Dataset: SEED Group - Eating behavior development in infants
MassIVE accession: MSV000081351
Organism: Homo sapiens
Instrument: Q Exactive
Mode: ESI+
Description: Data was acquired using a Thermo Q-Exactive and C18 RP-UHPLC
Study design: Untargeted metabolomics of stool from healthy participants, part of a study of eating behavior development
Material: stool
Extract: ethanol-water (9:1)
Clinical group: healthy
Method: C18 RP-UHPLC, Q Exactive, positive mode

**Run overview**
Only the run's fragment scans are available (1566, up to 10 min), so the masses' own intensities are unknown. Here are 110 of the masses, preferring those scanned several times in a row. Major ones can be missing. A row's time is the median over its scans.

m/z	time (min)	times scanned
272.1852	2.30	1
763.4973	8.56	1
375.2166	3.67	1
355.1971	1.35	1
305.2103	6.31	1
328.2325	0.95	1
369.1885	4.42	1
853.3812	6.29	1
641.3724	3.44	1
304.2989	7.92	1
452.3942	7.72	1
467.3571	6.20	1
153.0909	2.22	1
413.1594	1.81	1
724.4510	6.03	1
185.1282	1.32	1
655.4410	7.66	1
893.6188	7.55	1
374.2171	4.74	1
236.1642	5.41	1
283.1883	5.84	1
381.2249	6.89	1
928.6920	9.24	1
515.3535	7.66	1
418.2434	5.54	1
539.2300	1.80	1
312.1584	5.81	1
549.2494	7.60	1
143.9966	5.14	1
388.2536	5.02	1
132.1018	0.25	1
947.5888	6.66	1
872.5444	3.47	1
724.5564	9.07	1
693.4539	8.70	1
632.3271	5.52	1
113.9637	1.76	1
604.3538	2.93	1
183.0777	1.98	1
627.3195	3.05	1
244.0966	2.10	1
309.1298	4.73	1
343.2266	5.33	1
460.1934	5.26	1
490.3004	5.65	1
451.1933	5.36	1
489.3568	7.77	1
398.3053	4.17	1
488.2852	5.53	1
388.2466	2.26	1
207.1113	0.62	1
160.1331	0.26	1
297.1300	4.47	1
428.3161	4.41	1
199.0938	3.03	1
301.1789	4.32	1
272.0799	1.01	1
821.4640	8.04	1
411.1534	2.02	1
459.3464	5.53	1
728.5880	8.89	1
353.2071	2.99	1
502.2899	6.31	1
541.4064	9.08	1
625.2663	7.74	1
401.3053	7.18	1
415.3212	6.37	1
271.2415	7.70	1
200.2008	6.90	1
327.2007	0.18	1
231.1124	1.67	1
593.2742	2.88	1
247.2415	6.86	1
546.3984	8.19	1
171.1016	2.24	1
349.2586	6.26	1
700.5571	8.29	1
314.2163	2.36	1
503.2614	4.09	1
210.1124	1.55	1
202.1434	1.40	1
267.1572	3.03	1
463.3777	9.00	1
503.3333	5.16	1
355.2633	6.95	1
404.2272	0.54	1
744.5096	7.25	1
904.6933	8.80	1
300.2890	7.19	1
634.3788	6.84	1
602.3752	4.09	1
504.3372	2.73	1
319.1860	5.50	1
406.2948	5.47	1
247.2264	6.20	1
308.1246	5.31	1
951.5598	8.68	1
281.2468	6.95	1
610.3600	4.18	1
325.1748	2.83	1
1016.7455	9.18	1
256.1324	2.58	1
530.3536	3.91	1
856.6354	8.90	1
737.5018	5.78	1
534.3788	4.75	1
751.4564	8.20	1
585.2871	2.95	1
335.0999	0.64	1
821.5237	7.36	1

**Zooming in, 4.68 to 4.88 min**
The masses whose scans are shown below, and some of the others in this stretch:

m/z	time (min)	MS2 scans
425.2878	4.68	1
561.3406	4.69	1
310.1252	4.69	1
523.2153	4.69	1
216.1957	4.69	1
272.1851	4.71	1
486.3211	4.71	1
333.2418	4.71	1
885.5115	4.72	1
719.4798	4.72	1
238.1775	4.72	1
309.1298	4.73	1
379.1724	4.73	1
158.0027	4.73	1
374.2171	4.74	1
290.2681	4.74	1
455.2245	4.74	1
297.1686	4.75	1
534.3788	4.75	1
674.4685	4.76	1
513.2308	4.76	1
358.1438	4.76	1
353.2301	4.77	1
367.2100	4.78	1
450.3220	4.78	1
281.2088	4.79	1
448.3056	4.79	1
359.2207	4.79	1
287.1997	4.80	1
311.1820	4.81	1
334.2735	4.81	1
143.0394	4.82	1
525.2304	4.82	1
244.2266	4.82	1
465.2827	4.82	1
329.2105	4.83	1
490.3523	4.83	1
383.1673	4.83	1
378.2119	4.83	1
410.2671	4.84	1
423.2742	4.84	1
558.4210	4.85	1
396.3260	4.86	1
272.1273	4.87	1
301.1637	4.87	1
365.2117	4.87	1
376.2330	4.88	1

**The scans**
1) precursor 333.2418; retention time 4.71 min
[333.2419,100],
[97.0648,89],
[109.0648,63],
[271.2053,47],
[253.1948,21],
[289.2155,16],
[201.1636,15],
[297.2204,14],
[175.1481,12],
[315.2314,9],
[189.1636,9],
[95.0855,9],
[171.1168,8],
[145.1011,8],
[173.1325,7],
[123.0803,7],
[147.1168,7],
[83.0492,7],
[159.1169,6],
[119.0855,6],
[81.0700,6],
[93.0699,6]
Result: Precursor loses H2O to 315.2314, 2 H2O to 297.2204. Fragments: 289.2155 C19H29O2+, 271.2053 C19H27O+, 253.1948 C19H25+, 201.1636 C15H21+, 109.0648 C7H9O+, 97.0648 C6H9O+. [M+H]+ of C21H32O3; a weak lead is CC(O)C1(O)CCC2C3CCC4=CC(=O)CCC4(C)C3CCC21C or something close to it.
Candidates for C21H32O3 [M+H]+, with the chance of each:
CC(O)C1(O)CCC2C3CCC4=CC(=O)CCC4(C)C3CCC21C 0.36
CC(O)C1CCC2C3CCC4=CC(=O)CCC4(C)C3CCC12CO 0.05
other 0.59

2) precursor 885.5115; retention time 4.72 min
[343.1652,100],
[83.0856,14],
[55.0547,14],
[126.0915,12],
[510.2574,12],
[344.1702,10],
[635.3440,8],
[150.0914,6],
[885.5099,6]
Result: By mass alone: 150.0914 C9H12NO+, 126.0915 C7H12NO+, 83.0856 C6H11+, 55.0547 C4H7+. Formula: undetermined. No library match.

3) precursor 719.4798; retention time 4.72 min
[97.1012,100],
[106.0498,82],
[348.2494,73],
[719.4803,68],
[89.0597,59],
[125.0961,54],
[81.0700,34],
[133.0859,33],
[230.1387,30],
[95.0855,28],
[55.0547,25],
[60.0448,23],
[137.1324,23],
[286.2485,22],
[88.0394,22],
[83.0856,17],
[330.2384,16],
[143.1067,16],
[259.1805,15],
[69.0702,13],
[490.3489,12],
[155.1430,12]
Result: By mass alone: 106.0498 C3H8NO3+, 97.1012 C7H13+, 95.0855 C7H11+, 89.0597 C4H9O2+, 81.0700 C6H9+. Often a marker: 89.0597 (polyethylene glycol unit); isomers are possible. Formula: undetermined. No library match.

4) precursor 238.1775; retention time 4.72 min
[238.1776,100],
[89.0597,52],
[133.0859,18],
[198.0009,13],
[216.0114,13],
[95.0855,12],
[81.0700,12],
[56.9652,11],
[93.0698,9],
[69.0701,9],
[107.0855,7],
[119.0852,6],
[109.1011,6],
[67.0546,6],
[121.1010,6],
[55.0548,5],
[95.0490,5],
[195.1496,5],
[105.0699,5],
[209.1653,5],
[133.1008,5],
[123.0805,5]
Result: By mass alone: 89.0597 C4H9O2+, 69.0701 C5H9+, 55.0548 C4H7+. Often a marker: 89.0597 (polyethylene glycol unit); isomers are possible. Formula: undetermined. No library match.

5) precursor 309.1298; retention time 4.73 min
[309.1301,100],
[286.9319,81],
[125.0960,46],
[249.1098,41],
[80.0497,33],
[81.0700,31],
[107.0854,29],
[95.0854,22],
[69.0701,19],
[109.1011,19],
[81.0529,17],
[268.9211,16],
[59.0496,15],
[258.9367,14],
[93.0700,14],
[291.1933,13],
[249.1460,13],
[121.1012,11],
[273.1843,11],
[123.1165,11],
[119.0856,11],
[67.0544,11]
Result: Precursor loses C2H4O2 to 249.1098. Ion formula probably C14H22NaO6+. A better scan would help confirm this.

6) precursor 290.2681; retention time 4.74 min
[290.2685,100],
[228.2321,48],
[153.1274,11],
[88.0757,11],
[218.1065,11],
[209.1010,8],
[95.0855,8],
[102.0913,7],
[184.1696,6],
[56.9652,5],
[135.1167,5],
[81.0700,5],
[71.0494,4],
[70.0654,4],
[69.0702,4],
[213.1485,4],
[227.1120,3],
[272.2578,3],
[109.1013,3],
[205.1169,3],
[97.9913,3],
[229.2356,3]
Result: [M+H]+ of C16H35NO3; a weak lead is 2-[decyl-[2-(2-hydroxyethoxy)ethyl]amino]ethanol, CCCCCCCCCCN(CCO)CCOCCO or something close to it.

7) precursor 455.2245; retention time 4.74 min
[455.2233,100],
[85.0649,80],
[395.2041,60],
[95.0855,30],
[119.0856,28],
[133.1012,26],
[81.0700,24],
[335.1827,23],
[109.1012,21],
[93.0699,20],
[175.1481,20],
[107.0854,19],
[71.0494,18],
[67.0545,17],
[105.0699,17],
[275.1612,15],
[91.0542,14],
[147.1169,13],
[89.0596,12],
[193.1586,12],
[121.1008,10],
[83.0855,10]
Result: Precursor loses C2H4O2 to 395.2041, C6H12O6 to 275.1612. Assigned product ions: 395.2041 C19H32NaO7+, 335.1827 C17H28NaO5+, 119.0856 C9H11+, 95.0855 C7H11+, 85.0649 C5H9O+, 81.0700 C6H9+. Ion C21H36NaO9+, likely [M+Na]+ of C21H36O9; structure open.

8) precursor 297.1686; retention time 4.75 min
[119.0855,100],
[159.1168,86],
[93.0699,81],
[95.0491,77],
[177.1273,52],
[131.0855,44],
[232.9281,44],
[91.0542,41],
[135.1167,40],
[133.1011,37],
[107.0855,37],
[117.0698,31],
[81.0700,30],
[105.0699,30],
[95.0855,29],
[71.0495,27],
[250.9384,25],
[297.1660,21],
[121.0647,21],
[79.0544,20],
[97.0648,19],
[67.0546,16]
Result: Precursor loses C6H10O5 to 135.1167. Ion formula probably C16H25O5+. This spectrum alone may not be enough to confirm it.

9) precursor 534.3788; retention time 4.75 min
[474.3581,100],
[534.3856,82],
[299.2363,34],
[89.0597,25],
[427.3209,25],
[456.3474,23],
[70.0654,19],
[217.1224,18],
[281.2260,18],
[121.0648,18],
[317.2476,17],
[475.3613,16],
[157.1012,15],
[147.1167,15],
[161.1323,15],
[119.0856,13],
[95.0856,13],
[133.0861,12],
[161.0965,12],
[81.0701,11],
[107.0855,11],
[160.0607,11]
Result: Precursor loses C2H4O2 to 474.3581. By mass alone: 157.1012 C12H13+, 147.1167 C11H15+, 121.0648 C8H9O+, 89.0597 C4H9O2+, 70.0654 C4H8N+. Often a marker: 89.0597 (polyethylene glycol unit), 70.0654 (proline immonium); isomers are possible. Formula: undetermined. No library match.

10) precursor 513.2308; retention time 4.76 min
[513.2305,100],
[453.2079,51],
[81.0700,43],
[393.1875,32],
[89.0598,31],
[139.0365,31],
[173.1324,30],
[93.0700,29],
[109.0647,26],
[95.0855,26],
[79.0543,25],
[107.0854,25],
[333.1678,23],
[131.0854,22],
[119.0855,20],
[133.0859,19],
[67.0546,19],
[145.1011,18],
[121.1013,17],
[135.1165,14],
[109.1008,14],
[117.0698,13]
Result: Precursor loses C6H12O6 to 333.1678. Assigned product ions: 453.2079 C21H34NaO9+, 393.1875 C19H30NaO7+, 173.1324 C13H17+, 139.0365 C5H8NaO3+, 89.0598 C4H9O2+, 81.0700 C6H9+. Ion C23H38NaO11+, likely [M+Na]+ of C23H38O11; structure open.

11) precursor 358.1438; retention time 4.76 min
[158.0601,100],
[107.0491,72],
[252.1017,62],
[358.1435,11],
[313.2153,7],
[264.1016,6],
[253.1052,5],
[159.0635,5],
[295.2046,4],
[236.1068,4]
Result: Ion C23H20NO3+, likely [M+H]+ of C23H19NO3; structure open.

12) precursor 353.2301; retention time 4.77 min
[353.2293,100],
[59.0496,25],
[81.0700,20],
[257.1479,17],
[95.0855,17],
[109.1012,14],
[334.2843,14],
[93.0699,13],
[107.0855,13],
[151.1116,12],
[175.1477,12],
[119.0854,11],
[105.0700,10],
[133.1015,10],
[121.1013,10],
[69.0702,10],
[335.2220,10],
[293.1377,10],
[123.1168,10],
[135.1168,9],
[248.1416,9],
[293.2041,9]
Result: By mass alone: 109.1012 C8H13+, 95.0855 C7H11+, 93.0699 C7H9+, 81.0700 C6H9+, 59.0496 C3H7O+. Formula: undetermined. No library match.

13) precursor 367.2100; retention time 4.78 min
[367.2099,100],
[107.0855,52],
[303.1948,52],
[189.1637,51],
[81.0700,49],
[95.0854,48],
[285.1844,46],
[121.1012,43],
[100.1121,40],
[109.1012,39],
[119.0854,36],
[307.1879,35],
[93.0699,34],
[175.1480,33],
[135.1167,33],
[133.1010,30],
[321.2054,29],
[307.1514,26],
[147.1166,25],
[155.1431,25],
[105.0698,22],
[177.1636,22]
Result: Precursor loses CH2O2 to 321.2054, C2H4O2 to 307.1879, CH2O2 + H2O to 303.1948. Assigned ions: 303.1948 C19H27O3+, 285.1844 C19H25O2+, 189.1637 C14H21+, 107.0855 C8H11+, 95.0854 C7H11+, 81.0700 C6H9+. Ion C20H31O6+, likely [M+H]+ of C20H30O6; structure open.

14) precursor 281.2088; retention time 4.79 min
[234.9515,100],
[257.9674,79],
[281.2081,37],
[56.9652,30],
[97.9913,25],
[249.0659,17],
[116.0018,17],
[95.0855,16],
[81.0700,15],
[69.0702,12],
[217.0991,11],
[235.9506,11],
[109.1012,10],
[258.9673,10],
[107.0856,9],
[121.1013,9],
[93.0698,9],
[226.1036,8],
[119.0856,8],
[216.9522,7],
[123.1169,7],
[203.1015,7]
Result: By mass alone: 81.0700 C6H9+, 69.0702 C5H9+. Formula: undetermined. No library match.

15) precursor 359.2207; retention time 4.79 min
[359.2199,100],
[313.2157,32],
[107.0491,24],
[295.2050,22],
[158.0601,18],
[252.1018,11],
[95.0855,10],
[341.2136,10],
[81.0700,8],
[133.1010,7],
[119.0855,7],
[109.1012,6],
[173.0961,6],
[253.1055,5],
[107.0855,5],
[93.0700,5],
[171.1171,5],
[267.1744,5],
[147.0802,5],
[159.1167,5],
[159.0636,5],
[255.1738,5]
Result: Ion formula C22H31O4+; adduct and structure open.
Candidates for C22H30O4 [M+H]+, with the chance of each:
CCC12CCC3C4CCC(=O)C=C4CCC3C1CCC2(OC=O)C(C)=O 0.08
9alpha-hydroxy-3-oxo-23,24-bisnorchola-1,4-dien-22-oate, CC(C(=O)O)C1CCC2C3CCC4=CC(=O)C=CC4(C)C3(O)CCC12C 0.03
other 0.89

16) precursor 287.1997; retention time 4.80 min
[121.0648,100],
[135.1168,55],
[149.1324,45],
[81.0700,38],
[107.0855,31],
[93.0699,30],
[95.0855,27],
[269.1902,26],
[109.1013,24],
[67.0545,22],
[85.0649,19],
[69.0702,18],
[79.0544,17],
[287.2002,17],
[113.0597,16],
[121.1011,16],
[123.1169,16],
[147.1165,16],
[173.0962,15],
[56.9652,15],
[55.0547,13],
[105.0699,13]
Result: Ion C19H27O2+, likely [M+H]+ of C19H26O2; structure open.
Candidates for C19H26O2 [M+H]+, with the chance of each:
Boldenone, CC12C=CC(=O)C=C1CCC1C2CCC2(C)C(O)CCC12 0.11
CC12CCCC1C1CCC3=CC(=O)C=CC3(CO)C1CC2 0.06
CC12CCC3C(CCC4=CC(=O)C=CC43C)C1CC(O)C2 0.04
CC12C=CC(=O)C=C1CCC1C3CCCC3(CO)CCC12 0.04
other 0.75

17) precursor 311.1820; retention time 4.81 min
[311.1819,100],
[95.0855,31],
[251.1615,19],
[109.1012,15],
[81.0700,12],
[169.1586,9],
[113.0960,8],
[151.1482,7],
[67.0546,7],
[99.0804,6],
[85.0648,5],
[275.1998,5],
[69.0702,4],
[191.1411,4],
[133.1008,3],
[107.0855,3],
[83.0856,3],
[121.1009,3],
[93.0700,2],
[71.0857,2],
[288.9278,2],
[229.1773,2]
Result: Precursor loses C2H4O2 to 251.1615. Ion C15H28NaO5+, likely [M+Na]+ of C15H28O5; structure open. A better scan would help confirm this.

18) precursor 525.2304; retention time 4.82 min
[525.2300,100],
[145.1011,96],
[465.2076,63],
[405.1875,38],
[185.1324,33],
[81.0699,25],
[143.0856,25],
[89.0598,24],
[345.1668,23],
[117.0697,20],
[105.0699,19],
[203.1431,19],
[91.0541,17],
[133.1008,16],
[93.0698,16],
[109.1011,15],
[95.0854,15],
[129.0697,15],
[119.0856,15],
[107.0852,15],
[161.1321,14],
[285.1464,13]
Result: Precursor loses C6H12O6 to 345.1668. Ion C24H38NaO11+, likely [M+Na]+ of C24H38O11; structure open.

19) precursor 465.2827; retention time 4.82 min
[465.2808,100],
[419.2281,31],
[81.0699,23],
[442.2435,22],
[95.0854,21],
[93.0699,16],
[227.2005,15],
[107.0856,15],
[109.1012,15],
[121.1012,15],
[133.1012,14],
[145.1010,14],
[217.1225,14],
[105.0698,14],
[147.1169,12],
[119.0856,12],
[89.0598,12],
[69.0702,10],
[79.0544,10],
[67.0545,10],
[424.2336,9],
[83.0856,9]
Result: By mass alone: 109.1012 C8H13+, 107.0856 C8H11+, 95.0854 C7H11+, 93.0699 C7H9+, 81.0699 C6H9+. Formula: undetermined. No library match.

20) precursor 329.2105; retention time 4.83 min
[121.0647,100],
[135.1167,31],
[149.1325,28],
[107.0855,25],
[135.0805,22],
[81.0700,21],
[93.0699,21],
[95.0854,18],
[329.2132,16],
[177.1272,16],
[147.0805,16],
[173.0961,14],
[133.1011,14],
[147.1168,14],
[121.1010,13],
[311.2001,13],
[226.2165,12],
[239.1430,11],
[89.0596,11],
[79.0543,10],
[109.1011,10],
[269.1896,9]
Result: Ion C21H29O3+, likely [M+H]+ of C21H28O3; structure open.

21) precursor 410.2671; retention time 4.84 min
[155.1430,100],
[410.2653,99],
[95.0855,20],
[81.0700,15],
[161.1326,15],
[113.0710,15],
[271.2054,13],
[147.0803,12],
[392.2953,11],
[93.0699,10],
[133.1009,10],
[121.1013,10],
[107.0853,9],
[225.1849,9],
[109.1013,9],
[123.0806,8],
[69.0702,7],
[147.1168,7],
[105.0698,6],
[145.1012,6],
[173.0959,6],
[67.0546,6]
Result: By mass alone: 161.1326 C12H17+, 113.0710 C5H9N2O+, 95.0855 C7H11+, 93.0699 C7H9+, 81.0700 C6H9+. Tentative formulas, best first: C19H41NO6P+, score 0.33; C26H36NO3+, score 0.23. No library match.

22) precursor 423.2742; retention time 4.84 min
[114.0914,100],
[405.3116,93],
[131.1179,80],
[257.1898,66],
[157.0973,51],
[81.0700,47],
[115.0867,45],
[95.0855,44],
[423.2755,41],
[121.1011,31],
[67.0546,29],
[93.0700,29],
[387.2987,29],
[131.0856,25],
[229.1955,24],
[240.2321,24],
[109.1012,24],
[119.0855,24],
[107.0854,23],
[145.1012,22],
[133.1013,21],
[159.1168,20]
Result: Ion formula C24H39O6+; adduct and structure open. A better scan would help confirm this.

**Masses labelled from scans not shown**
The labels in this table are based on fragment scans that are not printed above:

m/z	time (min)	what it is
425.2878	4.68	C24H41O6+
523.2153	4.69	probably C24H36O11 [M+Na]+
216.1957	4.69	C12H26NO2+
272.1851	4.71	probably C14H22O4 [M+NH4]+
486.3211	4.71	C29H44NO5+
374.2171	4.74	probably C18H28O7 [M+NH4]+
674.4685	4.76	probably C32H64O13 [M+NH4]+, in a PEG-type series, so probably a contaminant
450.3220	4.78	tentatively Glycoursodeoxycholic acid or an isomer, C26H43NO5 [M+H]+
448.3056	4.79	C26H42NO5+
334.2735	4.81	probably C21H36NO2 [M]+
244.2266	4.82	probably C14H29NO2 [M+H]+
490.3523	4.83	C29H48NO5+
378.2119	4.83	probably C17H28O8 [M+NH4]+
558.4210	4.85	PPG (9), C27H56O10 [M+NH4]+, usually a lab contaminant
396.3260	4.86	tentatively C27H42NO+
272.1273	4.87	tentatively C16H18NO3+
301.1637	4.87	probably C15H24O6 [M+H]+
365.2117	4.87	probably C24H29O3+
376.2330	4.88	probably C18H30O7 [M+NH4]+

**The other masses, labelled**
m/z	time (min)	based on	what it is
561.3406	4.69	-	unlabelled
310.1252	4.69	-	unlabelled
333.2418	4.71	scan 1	tentatively CC(O)C1(O)CCC2C3CCC4=CC(=O)CCC4(C)C3CCC21C or an isomer, C21H32O3 [M+H]+
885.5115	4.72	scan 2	unlabelled
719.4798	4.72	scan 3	unlabelled
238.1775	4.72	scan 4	unlabelled
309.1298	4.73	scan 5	tentatively C14H22NaO6+
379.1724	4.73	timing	probably [M+Na]+ of the molecule that gives 374.2171 (C18H28O7)
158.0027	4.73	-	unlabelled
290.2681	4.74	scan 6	tentatively 2-[decyl-[2-(2-hydroxyethoxy)ethyl]amino]ethanol or an isomer, C16H35NO3 [M+H]+, usually a lab contaminant
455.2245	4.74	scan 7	probably C21H36O9 [M+Na]+
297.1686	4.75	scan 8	tentatively C16H25O5+
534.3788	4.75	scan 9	unlabelled
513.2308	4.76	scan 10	probably C23H38O11 [M+Na]+
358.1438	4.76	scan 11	probably C23H19NO3 [M+H]+
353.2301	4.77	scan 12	unlabelled
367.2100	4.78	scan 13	probably C20H30O6 [M+H]+
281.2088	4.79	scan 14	unlabelled
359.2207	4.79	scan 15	C22H31O4+
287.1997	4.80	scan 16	probably C19H26O2 [M+H]+
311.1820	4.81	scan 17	probably C15H28O5 [M+Na]+
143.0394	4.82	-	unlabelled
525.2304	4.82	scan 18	probably C24H38O11 [M+Na]+
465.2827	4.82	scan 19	unlabelled
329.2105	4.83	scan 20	probably C21H28O3 [M+H]+
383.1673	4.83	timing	probably [M+Na]+ of the molecule that gives 378.2119 (C17H28O8)
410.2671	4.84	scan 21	unlabelled
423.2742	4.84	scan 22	probably C24H39O6+

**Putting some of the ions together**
- At 4.74 min, 2 masses probably come from one molecule, C18H28O7: 374.2171 [M+NH4]+ and 379.1724 [M+Na]+.
- At 4.83 min, 2 masses probably come from one molecule, C17H28O8: 378.2119 [M+NH4]+ and 383.1673 [M+Na]+.